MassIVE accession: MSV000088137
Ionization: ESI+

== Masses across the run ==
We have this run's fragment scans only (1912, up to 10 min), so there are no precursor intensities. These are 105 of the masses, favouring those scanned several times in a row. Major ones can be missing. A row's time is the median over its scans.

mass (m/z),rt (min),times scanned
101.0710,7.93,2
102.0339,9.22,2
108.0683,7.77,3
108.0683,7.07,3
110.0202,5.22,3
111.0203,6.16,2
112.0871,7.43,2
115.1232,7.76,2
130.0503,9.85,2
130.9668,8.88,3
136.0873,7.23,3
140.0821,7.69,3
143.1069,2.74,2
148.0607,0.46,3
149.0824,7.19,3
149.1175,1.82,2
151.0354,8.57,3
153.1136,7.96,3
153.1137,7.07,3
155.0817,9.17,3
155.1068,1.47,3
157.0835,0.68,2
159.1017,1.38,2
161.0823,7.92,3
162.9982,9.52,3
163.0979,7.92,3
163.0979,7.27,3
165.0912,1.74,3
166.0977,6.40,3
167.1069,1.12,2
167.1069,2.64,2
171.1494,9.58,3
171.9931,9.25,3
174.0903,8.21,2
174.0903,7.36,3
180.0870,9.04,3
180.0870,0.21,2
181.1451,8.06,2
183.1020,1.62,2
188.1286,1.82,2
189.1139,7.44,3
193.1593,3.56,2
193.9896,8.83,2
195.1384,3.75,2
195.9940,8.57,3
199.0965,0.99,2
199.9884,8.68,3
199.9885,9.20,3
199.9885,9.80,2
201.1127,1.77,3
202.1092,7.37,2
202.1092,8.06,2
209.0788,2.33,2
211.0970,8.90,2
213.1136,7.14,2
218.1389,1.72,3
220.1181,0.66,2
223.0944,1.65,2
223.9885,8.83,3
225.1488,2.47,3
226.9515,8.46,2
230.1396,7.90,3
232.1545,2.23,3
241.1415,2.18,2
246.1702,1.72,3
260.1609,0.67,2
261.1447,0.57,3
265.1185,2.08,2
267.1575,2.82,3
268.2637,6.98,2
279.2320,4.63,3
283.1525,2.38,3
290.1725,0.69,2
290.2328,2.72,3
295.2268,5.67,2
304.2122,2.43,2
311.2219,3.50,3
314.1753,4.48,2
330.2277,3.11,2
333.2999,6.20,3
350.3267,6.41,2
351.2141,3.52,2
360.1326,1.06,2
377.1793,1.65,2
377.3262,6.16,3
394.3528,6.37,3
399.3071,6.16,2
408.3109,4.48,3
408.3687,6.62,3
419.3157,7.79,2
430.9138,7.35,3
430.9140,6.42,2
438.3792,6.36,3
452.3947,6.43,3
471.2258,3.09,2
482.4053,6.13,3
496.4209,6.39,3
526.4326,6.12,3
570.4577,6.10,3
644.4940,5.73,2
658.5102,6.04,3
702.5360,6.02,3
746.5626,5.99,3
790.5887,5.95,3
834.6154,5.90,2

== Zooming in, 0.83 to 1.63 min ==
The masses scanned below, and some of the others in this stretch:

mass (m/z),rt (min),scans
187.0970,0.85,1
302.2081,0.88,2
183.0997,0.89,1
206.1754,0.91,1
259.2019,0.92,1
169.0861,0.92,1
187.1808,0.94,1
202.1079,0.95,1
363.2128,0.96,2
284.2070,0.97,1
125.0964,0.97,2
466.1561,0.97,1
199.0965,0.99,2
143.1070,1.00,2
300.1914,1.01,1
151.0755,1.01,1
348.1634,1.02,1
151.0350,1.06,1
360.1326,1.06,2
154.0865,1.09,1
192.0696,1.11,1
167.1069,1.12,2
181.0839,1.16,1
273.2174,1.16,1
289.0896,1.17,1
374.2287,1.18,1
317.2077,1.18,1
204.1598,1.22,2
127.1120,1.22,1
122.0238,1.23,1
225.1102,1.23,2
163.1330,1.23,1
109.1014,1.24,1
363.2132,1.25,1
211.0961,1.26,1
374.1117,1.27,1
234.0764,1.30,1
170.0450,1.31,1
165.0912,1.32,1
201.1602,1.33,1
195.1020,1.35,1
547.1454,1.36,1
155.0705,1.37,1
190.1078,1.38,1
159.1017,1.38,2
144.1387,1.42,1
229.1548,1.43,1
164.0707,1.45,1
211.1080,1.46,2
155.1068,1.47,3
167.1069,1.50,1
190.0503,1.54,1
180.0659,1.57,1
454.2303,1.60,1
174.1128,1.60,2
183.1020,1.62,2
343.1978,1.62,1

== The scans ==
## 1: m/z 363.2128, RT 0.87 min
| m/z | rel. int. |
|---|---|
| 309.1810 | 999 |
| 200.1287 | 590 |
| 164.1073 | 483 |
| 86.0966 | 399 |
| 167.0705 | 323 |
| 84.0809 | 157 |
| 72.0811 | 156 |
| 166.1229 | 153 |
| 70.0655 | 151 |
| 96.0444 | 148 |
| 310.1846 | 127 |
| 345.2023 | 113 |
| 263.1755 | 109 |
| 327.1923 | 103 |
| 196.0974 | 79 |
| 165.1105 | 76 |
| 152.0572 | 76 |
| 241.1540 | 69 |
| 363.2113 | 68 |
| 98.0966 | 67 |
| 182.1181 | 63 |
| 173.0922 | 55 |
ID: Likely formula C16H30N2O7 ([M+H]+, ion C16H31N2O7+). Estimated probability 0.96.
Annotated peaks:
363.2113 precursor
345.2023 C16H29N2O6+ (H2O lost)
327.1923 C16H27N2O5+ (2 H2O lost)
309.1810 C16H25N2O4+ (3 H2O lost)
263.1755 C15H23N2O2+
200.1287 C10H18NO3+
196.0974 C10H14NO3+
182.1181 C10H16NO2+
173.0922 C7H13N2O3+
167.0705 C9H11O3+
166.1229 C10H16NO+
164.1073 C10H14NO+
98.0966 C6H12N+
96.0444 C5H6NO+
86.0966 C5H12N+
84.0809 C5H10N+
72.0811 C4H10N+
70.0655 C4H8N+

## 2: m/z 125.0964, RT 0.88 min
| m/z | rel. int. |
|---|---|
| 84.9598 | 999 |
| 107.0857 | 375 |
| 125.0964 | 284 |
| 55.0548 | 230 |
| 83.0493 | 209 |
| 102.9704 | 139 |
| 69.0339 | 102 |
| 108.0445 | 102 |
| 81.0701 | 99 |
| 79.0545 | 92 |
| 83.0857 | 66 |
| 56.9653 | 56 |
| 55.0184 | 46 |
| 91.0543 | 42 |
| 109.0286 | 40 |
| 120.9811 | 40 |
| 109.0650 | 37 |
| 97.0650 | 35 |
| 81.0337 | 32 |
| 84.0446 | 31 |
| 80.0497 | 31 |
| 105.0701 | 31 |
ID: Likely formula C8H12O ([M+H]+, ion C8H13O+). Much of the strong signal is not assigned to this ion.

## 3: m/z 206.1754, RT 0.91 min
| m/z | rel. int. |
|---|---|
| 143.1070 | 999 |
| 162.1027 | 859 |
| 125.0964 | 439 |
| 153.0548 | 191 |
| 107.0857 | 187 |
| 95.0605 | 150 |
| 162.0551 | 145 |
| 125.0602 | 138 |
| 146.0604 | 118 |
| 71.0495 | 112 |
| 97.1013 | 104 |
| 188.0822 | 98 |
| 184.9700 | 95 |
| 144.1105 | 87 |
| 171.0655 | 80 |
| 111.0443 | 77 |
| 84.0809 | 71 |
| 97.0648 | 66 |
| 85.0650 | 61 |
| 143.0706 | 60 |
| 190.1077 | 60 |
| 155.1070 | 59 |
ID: Likely formula C10H20O3 ([M+NH4]+, ion C10H24NO3+). Estimated probability 0.83.
Annotated peaks:
143.1070 C8H15O2+
125.0964 C8H13O+
107.0857 C8H11+
97.1013 C7H13+
97.0648 C6H9O+
85.0650 C5H9O+
71.0495 C4H7O+

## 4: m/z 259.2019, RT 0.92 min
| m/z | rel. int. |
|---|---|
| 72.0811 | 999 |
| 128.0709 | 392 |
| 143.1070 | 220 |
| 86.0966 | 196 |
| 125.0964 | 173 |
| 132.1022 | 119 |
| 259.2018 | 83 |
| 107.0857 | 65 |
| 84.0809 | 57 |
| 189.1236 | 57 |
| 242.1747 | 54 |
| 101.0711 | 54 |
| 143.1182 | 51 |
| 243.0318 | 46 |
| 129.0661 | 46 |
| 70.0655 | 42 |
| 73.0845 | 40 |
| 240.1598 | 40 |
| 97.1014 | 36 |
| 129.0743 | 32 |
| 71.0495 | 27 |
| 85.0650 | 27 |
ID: Likely formula C13H26N2O3 ([M+H]+, ion C13H27N2O3+). Estimated probability 0.97.
Annotated peaks:
259.2018 precursor
242.1747 C13H24NO3+ (NH3 lost)
189.1236 C8H17N2O3+ (C5H10 lost)
143.1182 C7H15N2O+
143.1070 C8H15O2+
132.1022 C6H14NO2+
129.0661 C5H9N2O2+
128.0709 C6H10NO2+
125.0964 C8H13O+
107.0857 C8H11+
101.0711 C4H9N2O+
86.0966 C5H12N+
84.0809 C5H10N+
72.0811 C4H10N+
70.0655 C4H8N+
Candidates for C13H26N2O3 [M+H]+, with the chance of each:
0.15 NCCCCNC(=O)CCCCCCCC(=O)O (in silico)
0.85 none of these

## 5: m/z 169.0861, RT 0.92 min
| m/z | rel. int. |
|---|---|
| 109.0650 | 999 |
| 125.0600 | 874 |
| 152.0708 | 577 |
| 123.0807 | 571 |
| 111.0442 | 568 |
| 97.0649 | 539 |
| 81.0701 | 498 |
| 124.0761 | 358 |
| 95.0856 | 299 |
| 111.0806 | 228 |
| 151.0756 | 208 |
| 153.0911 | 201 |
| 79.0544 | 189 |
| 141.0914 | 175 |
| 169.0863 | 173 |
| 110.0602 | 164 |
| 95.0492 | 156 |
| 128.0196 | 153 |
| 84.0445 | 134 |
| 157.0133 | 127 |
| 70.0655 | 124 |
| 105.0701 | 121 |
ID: Losses from the precursor: H2O to 151.0756, CH2O2 to 123.0807, C2H4O2 to 109.0650, C2H2O3 to 95.0856. Low-mass fragments fit 141.0914 C8H13O2+, 125.0600 C7H9O2+, 124.0761 C7H10NO+, 123.0807 C8H11O+, 111.0806 C7H11O+, 111.0442 C6H7O2+, 110.0602 C6H8NO+, 109.0650 C7H9O+, 105.0701 C8H9+, 97.0649 C6H9O+, 95.0856 C7H11+, 95.0492 C6H7O+, 81.0701 C6H9+, 79.0544 C6H7+. No confident formula. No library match.

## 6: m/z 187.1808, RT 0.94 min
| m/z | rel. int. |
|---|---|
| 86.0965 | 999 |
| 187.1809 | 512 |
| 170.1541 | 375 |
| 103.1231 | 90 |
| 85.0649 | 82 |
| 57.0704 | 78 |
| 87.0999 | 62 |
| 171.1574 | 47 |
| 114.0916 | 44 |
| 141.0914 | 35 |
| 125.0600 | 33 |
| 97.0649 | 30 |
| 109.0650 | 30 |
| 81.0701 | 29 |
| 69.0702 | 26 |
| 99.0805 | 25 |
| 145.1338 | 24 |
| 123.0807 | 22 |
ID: Likely formula C10H22N2O ([M+H]+, ion C10H23N2O+). Estimated probability 0.97.
Annotated peaks:
187.1809 precursor
170.1541 C10H20NO+ (NH3 lost)
114.0916 C6H12NO+ (C4H11N lost)
103.1231 C5H15N2+ (C5H8O lost)
86.0965 C5H12N+
85.0649 C5H9O+
57.0704 C4H9+
Candidates for C10H22N2O [M+H]+, with the chance of each:
0.06 C5:0 Cadaverine, CCCCC(=O)NCCCCCN (in silico)
0.05 N-(5-aminopentyl)-3-methylbutanamide, CC(C)CC(=O)NCCCCCN (in silico)
0.89 none of these

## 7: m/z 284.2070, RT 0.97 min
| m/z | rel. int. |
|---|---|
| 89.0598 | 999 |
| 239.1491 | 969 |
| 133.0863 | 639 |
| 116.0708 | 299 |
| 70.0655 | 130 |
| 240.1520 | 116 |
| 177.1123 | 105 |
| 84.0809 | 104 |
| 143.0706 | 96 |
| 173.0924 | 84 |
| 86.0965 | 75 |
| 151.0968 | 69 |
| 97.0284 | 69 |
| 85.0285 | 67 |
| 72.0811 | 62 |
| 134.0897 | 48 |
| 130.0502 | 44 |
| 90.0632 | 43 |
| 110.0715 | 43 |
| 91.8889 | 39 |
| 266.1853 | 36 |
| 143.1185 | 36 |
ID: Ion formula C12H30NO6+; adduct and structure open. Estimated probability 0.98. Likely class: Organooxygen compounds.
Annotated peaks:
239.1491 C10H23O6+ (C2H7N lost)
151.0968 C6H15O4+
143.0706 C7H11O3+
133.0863 C6H13O3+
97.0284 C5H5O2+
89.0598 C4H9O2+
85.0285 C4H5O2+

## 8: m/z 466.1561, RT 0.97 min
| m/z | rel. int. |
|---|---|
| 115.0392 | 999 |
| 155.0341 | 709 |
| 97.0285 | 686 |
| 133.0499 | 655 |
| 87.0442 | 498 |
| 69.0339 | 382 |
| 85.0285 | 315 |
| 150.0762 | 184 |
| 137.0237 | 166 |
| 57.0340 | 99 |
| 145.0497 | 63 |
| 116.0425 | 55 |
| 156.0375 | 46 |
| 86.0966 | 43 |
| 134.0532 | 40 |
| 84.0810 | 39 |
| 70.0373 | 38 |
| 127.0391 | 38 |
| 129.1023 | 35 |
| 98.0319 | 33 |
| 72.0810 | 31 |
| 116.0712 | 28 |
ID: Ion formula C18H28NO13+; adduct and structure open. Estimated probability 1.00.
Annotated peaks:
155.0341 C7H7O4+
150.0762 C5H12NO4+
145.0497 C6H9O4+
137.0237 C7H5O3+
133.0499 C5H9O4+
115.0392 C5H7O3+
97.0285 C5H5O2+
87.0442 C4H7O2+
85.0285 C4H5O2+
69.0339 C4H5O+
57.0340 C3H5O+

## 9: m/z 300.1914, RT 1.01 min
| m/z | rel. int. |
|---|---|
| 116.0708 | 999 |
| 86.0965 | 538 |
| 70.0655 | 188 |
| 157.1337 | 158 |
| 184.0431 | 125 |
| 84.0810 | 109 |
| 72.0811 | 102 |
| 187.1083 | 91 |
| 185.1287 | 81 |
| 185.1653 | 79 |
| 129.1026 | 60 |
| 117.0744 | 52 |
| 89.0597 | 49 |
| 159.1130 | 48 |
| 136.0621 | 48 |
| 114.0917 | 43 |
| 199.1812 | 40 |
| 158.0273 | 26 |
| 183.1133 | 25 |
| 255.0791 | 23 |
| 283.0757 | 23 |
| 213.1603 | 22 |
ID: Likely formula C14H25N3O4 ([M+H]+, ion C14H26N3O4+). Estimated probability 0.95. Likely class: Carboxylic acids and derivatives.
Annotated peaks:
187.1083 C8H15N2O3+
185.1653 C10H21N2O+
185.1287 C9H17N2O2+
159.1130 C7H15N2O2+
157.1337 C8H17N2O+
129.1026 C6H13N2O+
116.0708 C5H10NO2+
114.0917 C6H12NO+
86.0965 C5H12N+
84.0810 C5H10N+
72.0811 C4H10N+
70.0655 C4H8N+
Candidates for C14H25N3O4 [M+H]+, with the chance of each:
0.50 Ala-Ile-Pro, CCC(C)C(NC(=O)C(C)N)C(=O)N1CCCC1C(=O)O
0.04 Ala-Leu-Pro, CC(C)CC(NC(=O)C(C)N)C(=O)N1CCCC1C(=O)O
0.03 Leu-Ala-Pro, CC(C)CC(N)C(=O)NC(C)C(=O)N1CCCC1C(=O)O
0.43 none of these

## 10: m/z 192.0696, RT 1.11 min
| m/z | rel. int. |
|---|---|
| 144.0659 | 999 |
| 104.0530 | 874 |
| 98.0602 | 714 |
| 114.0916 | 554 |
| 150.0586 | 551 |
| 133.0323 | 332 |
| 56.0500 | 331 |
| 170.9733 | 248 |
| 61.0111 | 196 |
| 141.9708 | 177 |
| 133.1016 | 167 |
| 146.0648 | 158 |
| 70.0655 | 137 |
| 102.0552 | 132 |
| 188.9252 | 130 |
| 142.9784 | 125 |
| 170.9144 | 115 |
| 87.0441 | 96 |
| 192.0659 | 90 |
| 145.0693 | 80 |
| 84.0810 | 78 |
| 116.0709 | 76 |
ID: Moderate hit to N-acetyl-dl-methionine, CSCCC(NC(C)=O)C(=O)O; C7H13NO3S as [M+H]+. The formula is firmer than the structure. Alternative with the same formula: CCCC(=O)NC(CS)C(=O)O. Class: Organic acids and derivatives / Carboxylic acids and derivatives.
Annotated peaks:
150.0586 C5H12NO2S+ (C2H2O lost)
144.0659 C6H10NO3+ (CH4S lost)
133.0323 C5H9O2S+ (C2H5NO lost)
114.0916 C6H12NO+ (CH2O2S lost)
104.0530 C4H10NS+ (C3H4O3 lost)
102.0552 C4H8NO2+ (C3H6OS lost)
98.0602 C5H8NO+ (C2H6O2S lost)
61.0111 C2H5S+
56.0500 C3H6N+

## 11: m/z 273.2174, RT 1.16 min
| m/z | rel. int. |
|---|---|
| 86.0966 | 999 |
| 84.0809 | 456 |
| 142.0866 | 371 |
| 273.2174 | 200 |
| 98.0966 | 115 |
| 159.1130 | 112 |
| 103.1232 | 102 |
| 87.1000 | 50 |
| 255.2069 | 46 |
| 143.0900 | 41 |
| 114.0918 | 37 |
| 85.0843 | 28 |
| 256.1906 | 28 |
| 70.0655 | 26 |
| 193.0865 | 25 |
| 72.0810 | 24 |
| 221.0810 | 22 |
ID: Likely formula C14H28N2O3 ([M+H]+, ion C14H29N2O3+). Estimated probability 0.89.
Annotated peaks:
273.2174 precursor
255.2069 C14H27N2O2+ (H2O lost)
159.1130 C7H15N2O2+
142.0866 C7H12NO2+
103.1232 C5H15N2+
98.0966 C6H12N+
86.0966 C5H12N+
84.0809 C5H10N+

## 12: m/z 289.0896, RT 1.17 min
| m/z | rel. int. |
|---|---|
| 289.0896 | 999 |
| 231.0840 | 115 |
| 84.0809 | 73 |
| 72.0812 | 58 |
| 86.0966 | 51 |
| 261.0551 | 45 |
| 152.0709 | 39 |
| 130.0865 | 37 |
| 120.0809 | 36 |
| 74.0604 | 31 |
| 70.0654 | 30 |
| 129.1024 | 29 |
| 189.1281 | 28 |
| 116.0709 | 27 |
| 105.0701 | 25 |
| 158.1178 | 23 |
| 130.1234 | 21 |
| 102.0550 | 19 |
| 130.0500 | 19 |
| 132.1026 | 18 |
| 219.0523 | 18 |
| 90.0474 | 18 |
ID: Low-mass fragments fit 152.0709 C8H10NO2+, 130.0865 C6H12NO2+, 130.0500 C5H8NO3+, 116.0709 C5H10NO2+, 105.0701 C8H9+, 102.0550 C4H8NO2+, 86.0966 C5H12N+, 84.0809 C5H10N+, 74.0604 C3H8NO+, 72.0812 C4H10N+, 70.0654 C4H8N+. No confident formula. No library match.

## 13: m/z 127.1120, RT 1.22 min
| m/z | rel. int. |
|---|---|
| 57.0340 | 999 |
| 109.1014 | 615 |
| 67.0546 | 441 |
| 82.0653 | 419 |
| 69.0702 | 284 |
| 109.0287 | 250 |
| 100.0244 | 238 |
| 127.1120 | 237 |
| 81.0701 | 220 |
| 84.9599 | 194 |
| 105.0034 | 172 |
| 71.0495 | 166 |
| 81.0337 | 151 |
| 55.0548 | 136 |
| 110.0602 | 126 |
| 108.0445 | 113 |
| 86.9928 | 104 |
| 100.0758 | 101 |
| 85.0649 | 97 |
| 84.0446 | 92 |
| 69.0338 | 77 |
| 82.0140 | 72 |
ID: Likely formula C8H14O ([M+H]+, ion C8H15O+). Estimated probability 0.74.
Annotated peaks:
127.1120 precursor
109.1014 C8H13+ (H2O lost)
85.0649 C5H9O+ (C3H6 lost)
81.0701 C6H9+ (C2H6O lost)
71.0495 C4H7O+ (C4H8 lost)
69.0702 C5H9+ (C3H6O lost)
69.0338 C4H5O+ (C4H10 lost)
67.0546 C5H7+ (C3H8O lost)
57.0340 C3H5O+ (C5H10 lost)
55.0548 C4H7+ (C4H8O lost)
Candidates for C8H14O [M+H]+, with the chance of each:
0.08 octenal, CCCCCC=CC=O
0.05 Oct-1-en-3-one, C=CC(=O)CCCCC
0.04 2-ethyl-2-hexenal, CCCC=C(C=O)CC
0.83 none of these

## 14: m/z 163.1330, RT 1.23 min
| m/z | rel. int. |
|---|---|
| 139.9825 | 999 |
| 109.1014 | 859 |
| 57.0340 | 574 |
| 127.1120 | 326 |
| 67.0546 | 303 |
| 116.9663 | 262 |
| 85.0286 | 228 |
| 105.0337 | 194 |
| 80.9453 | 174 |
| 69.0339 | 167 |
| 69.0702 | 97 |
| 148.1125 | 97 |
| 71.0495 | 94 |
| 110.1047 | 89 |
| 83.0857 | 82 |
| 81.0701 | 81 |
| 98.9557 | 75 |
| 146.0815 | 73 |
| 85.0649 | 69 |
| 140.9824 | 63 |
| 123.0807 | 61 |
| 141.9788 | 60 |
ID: Likely formula C8H18O3 ([M+H]+, ion C8H19O3+). Estimated probability 0.96.
Annotated peaks:
127.1120 C8H15O+ (2 H2O lost)
109.1014 C8H13+ (3 H2O lost)
85.0649 C5H9O+
83.0857 C6H11+
81.0701 C6H9+
71.0495 C4H7O+
69.0702 C5H9+
69.0339 C4H5O+
67.0546 C5H7+
57.0340 C3H5O+

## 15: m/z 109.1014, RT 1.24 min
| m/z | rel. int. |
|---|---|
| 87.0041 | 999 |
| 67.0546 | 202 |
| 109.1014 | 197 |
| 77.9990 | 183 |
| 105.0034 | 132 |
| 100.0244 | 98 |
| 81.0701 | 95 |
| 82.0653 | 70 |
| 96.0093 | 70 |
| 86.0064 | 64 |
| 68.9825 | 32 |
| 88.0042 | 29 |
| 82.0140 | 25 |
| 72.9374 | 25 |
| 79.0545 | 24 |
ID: Ion formula C8H13+; adduct and structure open. This ion alone may not settle the call. Much of the strong signal is not assigned to this ion.

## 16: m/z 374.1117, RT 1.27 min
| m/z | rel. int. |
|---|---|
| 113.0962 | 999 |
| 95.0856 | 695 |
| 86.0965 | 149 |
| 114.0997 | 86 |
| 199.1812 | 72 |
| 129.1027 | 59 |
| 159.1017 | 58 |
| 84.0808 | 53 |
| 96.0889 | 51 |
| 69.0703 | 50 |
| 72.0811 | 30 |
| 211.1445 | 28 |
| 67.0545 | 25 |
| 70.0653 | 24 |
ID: Low-mass fragments fit 159.1017 C8H15O3+, 129.1027 C6H13N2O+, 113.0962 C7H13O+, 95.0856 C7H11+, 86.0965 C5H12N+, 84.0808 C5H10N+. Formula candidates: C15H21ClN3O6+ 0.31; C14H21N3O7P+ 0.21. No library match.

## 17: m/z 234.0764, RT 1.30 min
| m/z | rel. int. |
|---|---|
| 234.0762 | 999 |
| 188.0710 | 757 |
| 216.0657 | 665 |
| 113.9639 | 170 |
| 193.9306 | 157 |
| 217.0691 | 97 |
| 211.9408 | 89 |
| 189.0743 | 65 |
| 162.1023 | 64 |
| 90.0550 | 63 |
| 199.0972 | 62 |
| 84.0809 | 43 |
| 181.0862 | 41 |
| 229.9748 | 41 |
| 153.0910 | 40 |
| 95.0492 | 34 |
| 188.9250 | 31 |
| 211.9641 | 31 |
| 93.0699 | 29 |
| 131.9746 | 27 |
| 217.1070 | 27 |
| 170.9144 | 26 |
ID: Best ion formula, uncertain: C12H12NO4+. This spectrum alone may not be enough to confirm it. Estimated probability 0.75.
Annotated peaks:
234.0762 precursor
216.0657 C12H10NO3+ (H2O lost)
188.0710 C11H10NO2+ (CH2O2 lost)
95.0492 C6H7O+

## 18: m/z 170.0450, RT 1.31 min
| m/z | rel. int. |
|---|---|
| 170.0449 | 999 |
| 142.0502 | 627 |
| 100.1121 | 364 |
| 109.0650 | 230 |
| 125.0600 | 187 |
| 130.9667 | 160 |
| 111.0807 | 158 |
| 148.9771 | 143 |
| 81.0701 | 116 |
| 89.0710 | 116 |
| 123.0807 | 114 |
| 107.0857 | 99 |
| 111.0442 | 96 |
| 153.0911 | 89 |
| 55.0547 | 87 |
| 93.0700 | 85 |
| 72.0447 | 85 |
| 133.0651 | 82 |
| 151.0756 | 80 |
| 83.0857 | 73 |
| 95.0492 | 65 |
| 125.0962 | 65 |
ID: Ion formula C7H8NO4+; adduct and structure open.

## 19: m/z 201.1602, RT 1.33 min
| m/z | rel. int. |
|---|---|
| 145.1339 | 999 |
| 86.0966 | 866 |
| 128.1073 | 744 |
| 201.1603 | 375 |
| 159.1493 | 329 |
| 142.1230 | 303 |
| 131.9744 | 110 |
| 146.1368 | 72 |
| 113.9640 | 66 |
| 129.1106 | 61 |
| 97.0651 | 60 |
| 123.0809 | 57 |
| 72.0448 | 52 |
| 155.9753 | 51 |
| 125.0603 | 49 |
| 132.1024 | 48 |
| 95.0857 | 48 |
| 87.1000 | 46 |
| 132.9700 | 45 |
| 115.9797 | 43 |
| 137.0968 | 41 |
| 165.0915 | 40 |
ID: [M+H]+ of C10H20N2O2; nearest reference CCC(=O)NCCCCCNC(C)=O, or a close isomer.
Annotated peaks:
201.1603 precursor
159.1493 C8H19N2O+ (C2H2O lost)
145.1339 C7H17N2O+ (C3H4O lost)
142.1230 C8H16NO+ (C2H5NO lost)
128.1073 C7H14NO+ (C3H7NO lost)
86.0966 C5H12N+
72.0448 C3H6NO+

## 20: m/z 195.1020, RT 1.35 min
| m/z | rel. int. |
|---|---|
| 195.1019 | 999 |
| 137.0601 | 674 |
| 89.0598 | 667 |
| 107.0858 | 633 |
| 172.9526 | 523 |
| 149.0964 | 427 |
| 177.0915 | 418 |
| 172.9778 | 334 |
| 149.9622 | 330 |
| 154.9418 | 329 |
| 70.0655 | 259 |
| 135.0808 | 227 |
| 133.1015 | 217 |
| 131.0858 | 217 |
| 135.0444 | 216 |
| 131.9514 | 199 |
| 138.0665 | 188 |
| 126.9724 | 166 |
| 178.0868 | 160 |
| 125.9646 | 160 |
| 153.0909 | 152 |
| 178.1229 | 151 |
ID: Losses from the precursor: H2O to 177.0915, CH2O2 to 149.0964, C2H4O2 to 135.0808, CH2O2 + H2O to 131.0858. Low-mass fragments fit 149.0964 C10H13O+, 138.0665 C6H8N3O+, 137.0601 C8H9O2+, 135.0808 C9H11O+, 133.1015 C10H13+, 131.0858 C10H11+, 107.0858 C8H11+, 89.0598 C4H9O2+, 70.0655 C4H8N+. No confident formula. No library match.

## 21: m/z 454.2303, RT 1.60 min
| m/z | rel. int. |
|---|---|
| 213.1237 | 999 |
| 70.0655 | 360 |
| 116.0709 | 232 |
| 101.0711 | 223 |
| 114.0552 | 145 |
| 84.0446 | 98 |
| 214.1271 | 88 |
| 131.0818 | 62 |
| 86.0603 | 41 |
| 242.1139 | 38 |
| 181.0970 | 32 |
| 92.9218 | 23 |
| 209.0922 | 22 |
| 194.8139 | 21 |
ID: Ion formula C20H32N5O7+; adduct and structure open. Estimated probability 0.98. Likely class: Polypeptides.
Annotated peaks:
213.1237 C10H17N2O3+
131.0818 C5H11N2O2+
116.0709 C5H10NO2+
114.0552 C5H8NO2+
101.0711 C4H9N2O+
86.0603 C4H8NO+
84.0446 C4H6NO+
70.0655 C4H8N+

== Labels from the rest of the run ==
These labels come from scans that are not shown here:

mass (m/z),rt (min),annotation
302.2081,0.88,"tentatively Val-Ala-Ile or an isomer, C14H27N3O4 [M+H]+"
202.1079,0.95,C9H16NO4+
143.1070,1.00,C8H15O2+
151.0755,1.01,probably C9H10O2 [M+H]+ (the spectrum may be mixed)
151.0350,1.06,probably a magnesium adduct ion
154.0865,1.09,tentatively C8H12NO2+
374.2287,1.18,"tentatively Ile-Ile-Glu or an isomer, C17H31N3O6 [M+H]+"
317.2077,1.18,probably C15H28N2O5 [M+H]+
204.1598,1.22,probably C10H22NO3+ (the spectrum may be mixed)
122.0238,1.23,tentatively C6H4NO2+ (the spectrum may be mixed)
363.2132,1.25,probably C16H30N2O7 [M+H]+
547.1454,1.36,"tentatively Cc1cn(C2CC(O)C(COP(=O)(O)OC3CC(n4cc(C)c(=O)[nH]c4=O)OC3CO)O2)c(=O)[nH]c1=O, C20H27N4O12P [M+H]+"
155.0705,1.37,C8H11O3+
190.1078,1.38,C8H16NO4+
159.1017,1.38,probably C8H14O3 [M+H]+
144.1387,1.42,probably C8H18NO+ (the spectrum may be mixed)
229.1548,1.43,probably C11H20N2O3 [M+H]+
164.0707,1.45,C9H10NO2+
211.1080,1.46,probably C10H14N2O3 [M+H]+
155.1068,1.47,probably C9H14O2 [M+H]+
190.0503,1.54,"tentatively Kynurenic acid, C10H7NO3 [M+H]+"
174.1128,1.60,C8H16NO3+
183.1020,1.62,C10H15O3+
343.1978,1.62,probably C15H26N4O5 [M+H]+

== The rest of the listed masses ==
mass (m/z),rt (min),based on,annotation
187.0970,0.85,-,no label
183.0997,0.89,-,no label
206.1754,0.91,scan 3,probably C10H20O3 [M+NH4]+
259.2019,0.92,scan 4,probably C13H26N2O3 [M+H]+
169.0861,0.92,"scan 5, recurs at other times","no label (perhaps background, or a peak's tail)"
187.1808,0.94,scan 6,probably C10H22N2O [M+H]+
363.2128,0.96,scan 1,probably C16H30N2O7 [M+H]+
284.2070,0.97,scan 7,C12H30NO6+
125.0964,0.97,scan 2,probably C8H12O [M+H]+ (the spectrum may be mixed)
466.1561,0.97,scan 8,C18H28NO13+
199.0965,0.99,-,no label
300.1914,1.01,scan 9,probably C14H25N3O4 [M+H]+
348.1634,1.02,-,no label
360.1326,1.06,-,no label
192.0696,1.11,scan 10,"tentatively N-acetyl-dl-methionine or an isomer, C7H13NO3S [M+H]+"
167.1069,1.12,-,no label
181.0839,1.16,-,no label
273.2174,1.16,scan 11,probably C14H28N2O3 [M+H]+
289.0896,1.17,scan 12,no label
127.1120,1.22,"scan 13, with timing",probably [M+H-2H2O]+ of the molecule that gives 163.1330 (C8H18O3)
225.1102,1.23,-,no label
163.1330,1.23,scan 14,probably C8H18O3 [M+H]+
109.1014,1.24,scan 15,probably C8H13+ (the spectrum may be mixed)
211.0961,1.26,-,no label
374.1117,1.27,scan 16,no label
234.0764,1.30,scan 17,tentatively C12H12NO4+
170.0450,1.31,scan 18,probably C7H8NO4+
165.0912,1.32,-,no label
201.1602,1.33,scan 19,"tentatively CCC(=O)NCCCCCNC(C)=O or an isomer, C10H20N2O2 [M+H]+"
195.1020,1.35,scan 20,no label
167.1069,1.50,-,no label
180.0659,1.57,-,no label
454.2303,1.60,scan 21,C20H32N5O7+

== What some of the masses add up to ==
- At 1.23 min, 2 masses probably come from one molecule, C8H18O3: 163.1330 [M+H]+ and 127.1120 [M+H-2H2O]+.